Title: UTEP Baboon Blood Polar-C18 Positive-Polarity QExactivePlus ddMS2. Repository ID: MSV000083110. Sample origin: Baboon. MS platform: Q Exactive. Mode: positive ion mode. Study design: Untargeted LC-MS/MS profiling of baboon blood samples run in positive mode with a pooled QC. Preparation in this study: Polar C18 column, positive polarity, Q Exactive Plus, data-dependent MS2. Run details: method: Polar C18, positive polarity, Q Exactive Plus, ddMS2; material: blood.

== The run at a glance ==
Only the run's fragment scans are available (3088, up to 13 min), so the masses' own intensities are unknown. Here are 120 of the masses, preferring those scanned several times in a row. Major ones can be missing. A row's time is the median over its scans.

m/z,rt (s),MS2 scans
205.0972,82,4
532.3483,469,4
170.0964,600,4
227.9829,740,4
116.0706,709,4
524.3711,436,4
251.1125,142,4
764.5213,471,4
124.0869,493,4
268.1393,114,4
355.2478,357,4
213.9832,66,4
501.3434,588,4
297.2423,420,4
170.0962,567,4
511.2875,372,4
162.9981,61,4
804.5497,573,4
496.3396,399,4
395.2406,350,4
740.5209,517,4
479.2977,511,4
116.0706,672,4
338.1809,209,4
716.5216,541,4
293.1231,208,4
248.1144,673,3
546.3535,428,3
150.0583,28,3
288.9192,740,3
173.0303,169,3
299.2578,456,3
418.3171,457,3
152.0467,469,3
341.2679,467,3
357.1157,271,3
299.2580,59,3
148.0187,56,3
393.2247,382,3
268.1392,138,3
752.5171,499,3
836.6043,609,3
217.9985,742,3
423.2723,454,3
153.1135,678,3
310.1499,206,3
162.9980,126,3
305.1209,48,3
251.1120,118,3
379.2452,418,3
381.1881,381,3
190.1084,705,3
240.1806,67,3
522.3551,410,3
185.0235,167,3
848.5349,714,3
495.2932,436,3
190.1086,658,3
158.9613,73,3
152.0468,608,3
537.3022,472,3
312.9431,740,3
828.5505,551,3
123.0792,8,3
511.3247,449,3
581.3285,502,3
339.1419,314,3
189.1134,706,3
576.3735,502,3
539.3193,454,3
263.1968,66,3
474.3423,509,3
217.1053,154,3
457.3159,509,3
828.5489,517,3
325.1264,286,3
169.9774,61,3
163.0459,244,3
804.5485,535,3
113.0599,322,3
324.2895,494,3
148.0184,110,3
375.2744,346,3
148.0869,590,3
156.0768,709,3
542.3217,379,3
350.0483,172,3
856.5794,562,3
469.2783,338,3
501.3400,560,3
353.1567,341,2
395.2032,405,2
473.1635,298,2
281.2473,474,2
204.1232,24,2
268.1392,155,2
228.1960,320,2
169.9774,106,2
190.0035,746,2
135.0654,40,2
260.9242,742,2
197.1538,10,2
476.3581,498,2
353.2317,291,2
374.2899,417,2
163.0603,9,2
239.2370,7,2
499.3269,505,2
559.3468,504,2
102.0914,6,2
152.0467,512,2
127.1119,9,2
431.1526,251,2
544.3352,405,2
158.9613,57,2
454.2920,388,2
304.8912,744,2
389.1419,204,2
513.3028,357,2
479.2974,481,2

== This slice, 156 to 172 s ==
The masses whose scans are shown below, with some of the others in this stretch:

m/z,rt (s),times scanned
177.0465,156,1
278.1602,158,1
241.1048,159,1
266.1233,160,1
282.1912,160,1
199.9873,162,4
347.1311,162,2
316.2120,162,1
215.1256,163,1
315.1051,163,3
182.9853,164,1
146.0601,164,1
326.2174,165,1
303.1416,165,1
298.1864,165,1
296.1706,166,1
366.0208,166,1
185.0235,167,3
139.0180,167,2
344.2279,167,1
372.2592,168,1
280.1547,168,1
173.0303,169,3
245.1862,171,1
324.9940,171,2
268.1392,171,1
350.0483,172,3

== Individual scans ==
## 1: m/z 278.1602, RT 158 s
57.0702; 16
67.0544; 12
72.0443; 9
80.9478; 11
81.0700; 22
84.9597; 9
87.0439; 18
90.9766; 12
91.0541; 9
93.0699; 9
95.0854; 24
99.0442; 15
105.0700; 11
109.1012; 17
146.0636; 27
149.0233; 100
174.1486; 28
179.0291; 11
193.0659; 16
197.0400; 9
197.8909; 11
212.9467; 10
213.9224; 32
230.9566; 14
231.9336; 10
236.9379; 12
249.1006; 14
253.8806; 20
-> Small ions: 109.1012 C8H13+, 95.0854 C7H11+, 87.0439 C4H7O2+, 81.0700 C6H9+, 57.0702 C4H9+. No formula scored well. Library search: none.

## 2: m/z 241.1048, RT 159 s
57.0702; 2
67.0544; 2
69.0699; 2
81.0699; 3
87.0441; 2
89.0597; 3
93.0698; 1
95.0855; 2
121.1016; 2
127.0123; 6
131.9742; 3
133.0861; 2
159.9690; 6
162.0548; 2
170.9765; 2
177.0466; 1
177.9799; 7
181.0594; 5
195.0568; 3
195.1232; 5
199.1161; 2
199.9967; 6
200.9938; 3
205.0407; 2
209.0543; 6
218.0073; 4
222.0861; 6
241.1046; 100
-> Small ions: 89.0597 C4H9O2+, 87.0441 C4H7O2+, 81.0699 C6H9+, 67.0544 C5H7+, 57.0702 C4H9+. Possible markers: 89.0597 (polyethylene glycol unit). No formula scored well. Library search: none.

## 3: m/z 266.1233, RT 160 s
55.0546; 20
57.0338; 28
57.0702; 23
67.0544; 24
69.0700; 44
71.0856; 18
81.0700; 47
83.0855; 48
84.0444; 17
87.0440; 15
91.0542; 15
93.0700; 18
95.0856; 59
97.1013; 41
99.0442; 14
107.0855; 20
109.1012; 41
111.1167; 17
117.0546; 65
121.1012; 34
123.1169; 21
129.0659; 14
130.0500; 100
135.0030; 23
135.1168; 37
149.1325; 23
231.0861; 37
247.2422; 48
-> Mass differences fit H2O + NH3 to 231.0861. Small ions: 130.0500 C5H8NO3+, 117.0546 C5H9O3+, 69.0700 C5H9+, 67.0544 C5H7+, 57.0338 C3H5O+. No formula scored well. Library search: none.

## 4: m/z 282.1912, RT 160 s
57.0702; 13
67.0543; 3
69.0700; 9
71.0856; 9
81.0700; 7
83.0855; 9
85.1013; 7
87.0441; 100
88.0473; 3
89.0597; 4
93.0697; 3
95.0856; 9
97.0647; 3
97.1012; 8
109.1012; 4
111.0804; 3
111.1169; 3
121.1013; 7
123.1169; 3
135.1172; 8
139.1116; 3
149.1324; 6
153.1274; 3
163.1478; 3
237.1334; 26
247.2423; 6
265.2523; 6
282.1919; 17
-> Mass differences fit C2H7N to 237.1334. Assigned ions: 237.1334 C10H21O6+, 87.0441 C4H7O2+. Likely formula C12H24O6 ([M+NH4]+, ion C12H28NO6+).

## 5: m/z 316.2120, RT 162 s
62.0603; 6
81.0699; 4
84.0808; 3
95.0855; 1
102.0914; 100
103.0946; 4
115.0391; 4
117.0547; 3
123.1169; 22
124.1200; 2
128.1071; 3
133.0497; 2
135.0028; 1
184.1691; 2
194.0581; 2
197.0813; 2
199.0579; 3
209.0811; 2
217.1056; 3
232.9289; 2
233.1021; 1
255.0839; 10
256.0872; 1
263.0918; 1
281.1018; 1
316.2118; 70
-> Fragments: 123.1169 C9H15+, 102.0914 C5H12NO+, 81.0699 C6H9+, 62.0603 C2H8NO+. Likely formula C16H29NO5 ([M+H]+, ion C16H30NO5+).
Structure candidates for C16H29NO5 [M+H]+, most likely first:
- COC(=O)CCC(=O)OCCN1C(C)(C)CC(O)CC1(C)C 11%
- CC1(C)CC(OC(=O)CCCC(=O)O)CC(C)(C)N1CCO (in silico) 3%
- COC(=O)CCC(=O)OC1CC(C)(C)N(CCO)C(C)(C)C1 (in silico) 3%
- none of these 83%

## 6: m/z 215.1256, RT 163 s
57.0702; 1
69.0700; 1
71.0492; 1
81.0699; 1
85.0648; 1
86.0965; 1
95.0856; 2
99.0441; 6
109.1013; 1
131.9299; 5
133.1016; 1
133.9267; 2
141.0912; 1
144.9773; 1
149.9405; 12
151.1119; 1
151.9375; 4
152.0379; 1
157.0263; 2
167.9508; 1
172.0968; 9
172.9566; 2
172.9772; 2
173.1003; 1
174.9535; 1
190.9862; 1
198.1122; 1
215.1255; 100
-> Ion formula probably C9H20NaO4+. The call may need more than this one scan.

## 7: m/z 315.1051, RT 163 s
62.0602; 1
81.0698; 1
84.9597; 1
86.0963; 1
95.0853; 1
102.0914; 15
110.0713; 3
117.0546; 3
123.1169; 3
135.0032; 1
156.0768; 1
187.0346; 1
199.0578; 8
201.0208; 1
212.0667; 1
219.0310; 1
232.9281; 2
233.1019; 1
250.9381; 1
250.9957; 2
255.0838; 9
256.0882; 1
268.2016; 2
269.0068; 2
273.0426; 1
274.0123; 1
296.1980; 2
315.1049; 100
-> Mass differences fit C2H4O2 to 255.0838. Likely formula C12H20O8 ([M+Na]+, ion C12H20NaO8+).

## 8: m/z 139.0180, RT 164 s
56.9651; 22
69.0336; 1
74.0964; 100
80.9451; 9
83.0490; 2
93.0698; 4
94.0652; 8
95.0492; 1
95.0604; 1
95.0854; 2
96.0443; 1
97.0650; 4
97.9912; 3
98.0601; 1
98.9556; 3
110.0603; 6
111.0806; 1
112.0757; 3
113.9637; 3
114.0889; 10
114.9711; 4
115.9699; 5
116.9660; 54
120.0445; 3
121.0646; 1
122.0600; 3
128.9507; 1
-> No formula scored well. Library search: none.

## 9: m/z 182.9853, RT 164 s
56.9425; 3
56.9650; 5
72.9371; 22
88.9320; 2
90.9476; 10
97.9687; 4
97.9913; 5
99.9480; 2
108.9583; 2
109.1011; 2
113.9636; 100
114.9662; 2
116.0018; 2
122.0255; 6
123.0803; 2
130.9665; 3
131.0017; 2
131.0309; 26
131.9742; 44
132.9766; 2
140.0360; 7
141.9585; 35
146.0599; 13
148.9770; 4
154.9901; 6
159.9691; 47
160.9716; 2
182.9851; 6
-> Reads as inorganic or metal-containing ion.

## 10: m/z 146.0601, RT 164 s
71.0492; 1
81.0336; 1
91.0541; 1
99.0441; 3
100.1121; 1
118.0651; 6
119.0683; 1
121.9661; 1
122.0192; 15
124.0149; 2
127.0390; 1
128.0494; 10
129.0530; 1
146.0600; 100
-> Mass differences fit H2O to 128.0494, CO to 118.0651. Assigned product ions: 128.0494 C9H6N+, 118.0651 C8H8N+, 91.0541 C7H7+. The ion is C9H8NO+.

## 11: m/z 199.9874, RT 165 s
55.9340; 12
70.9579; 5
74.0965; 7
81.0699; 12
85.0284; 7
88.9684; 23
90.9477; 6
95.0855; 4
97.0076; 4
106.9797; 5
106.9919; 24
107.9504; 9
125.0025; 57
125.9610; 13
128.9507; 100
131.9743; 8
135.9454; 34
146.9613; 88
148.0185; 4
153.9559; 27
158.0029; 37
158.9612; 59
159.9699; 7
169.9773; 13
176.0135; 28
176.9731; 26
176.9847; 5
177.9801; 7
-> Probably not a sample metabolite as such: iron adduct ion, FeC5H8N2O3+.

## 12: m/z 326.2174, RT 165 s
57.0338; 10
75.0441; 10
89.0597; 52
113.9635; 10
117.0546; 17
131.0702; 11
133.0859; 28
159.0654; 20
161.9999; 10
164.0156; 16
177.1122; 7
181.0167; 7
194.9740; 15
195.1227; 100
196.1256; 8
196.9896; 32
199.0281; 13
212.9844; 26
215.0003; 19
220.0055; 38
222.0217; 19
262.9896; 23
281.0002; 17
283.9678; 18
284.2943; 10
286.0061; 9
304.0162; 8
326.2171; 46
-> The ion is C14H32NO7+. Another ion of the same compound would help confirm this.

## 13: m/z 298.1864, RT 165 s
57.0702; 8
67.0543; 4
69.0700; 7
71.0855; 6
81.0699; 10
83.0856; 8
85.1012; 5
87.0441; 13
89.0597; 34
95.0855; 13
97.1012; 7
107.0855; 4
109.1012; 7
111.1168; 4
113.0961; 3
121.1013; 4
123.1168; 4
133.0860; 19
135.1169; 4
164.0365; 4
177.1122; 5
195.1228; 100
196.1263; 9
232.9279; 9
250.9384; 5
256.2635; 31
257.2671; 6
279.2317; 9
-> Small ions: 133.0860 C6H13O3+, 95.0855 C7H11+, 89.0597 C4H9O2+, 87.0441 C4H7O2+, 81.0699 C6H9+. Possible markers: 133.0860 (polyethylene glycol unit), 89.0597 (polyethylene glycol unit). No formula scored well. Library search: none.

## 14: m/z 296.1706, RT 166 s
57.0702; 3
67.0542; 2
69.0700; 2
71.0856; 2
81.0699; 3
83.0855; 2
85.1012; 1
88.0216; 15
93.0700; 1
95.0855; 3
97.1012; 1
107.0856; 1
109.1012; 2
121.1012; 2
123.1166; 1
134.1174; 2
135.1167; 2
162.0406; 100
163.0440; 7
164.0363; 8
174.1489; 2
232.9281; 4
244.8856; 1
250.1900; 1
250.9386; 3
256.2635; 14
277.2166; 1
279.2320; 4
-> Ion formula probably C12H26NO7+. The call may need more than this one scan.

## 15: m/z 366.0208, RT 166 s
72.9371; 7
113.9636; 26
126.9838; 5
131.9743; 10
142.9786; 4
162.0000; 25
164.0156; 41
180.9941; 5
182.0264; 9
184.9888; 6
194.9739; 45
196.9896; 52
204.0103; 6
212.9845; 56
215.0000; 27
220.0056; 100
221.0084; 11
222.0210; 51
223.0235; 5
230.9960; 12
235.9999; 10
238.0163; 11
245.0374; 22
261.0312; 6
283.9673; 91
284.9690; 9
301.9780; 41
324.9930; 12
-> Probably not a sample metabolite as such: iron adduct ion, FeC13H16N3O4S+.

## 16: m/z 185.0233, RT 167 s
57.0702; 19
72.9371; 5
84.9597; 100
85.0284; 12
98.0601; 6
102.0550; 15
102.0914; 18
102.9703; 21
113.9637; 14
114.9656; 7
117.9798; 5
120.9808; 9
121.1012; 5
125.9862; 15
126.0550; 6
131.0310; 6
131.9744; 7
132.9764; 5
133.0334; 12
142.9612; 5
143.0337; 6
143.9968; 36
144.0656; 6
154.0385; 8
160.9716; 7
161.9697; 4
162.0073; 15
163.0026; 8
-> No formula scored well. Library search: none.

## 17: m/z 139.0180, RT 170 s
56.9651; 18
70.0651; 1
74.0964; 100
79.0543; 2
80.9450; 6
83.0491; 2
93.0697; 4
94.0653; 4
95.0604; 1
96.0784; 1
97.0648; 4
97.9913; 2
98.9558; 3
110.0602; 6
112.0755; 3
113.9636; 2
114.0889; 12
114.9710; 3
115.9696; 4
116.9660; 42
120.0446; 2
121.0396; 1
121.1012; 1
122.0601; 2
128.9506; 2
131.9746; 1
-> No formula scored well. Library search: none.

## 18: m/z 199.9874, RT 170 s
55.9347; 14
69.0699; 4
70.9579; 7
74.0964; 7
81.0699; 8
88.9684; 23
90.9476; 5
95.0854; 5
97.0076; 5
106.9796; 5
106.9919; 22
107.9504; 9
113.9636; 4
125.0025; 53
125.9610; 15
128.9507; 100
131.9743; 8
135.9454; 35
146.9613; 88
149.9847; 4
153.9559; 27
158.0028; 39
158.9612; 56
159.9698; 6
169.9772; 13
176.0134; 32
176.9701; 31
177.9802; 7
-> Probably not a sample metabolite as such: iron adduct ion, FeC5H8N2O3+.

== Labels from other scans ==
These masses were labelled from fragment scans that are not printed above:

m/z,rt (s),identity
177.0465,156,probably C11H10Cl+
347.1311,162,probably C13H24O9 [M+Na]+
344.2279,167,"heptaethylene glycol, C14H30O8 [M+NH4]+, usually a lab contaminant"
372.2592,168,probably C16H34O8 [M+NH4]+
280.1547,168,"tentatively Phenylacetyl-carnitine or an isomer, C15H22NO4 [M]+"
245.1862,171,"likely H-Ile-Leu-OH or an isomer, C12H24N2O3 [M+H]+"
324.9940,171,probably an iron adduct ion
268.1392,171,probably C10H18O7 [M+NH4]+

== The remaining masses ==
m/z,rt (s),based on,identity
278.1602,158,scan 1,unknown
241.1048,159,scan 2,unknown
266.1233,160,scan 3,unknown
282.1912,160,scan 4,probably C12H24O6 [M+NH4]+
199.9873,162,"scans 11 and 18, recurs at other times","probably an iron adduct ion (perhaps background, or a peak's tail)"
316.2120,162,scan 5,probably C16H29NO5 [M+H]+
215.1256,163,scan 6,tentatively C9H20NaO4+
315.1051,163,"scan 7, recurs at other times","probably C12H20O8 [M+Na]+ (perhaps background, or a peak's tail)"
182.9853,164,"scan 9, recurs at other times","probably an inorganic or metal-containing ion (perhaps background, or a peak's tail)"
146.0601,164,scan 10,probably C9H8NO+
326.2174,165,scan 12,probably C14H32NO7+
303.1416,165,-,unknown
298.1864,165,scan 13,unknown
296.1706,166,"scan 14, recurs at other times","tentatively C12H26NO7+ (perhaps background, or a peak's tail)"
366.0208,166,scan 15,probably an iron adduct ion
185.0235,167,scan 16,unknown
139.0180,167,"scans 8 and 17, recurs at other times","unknown (perhaps background, or a peak's tail)"
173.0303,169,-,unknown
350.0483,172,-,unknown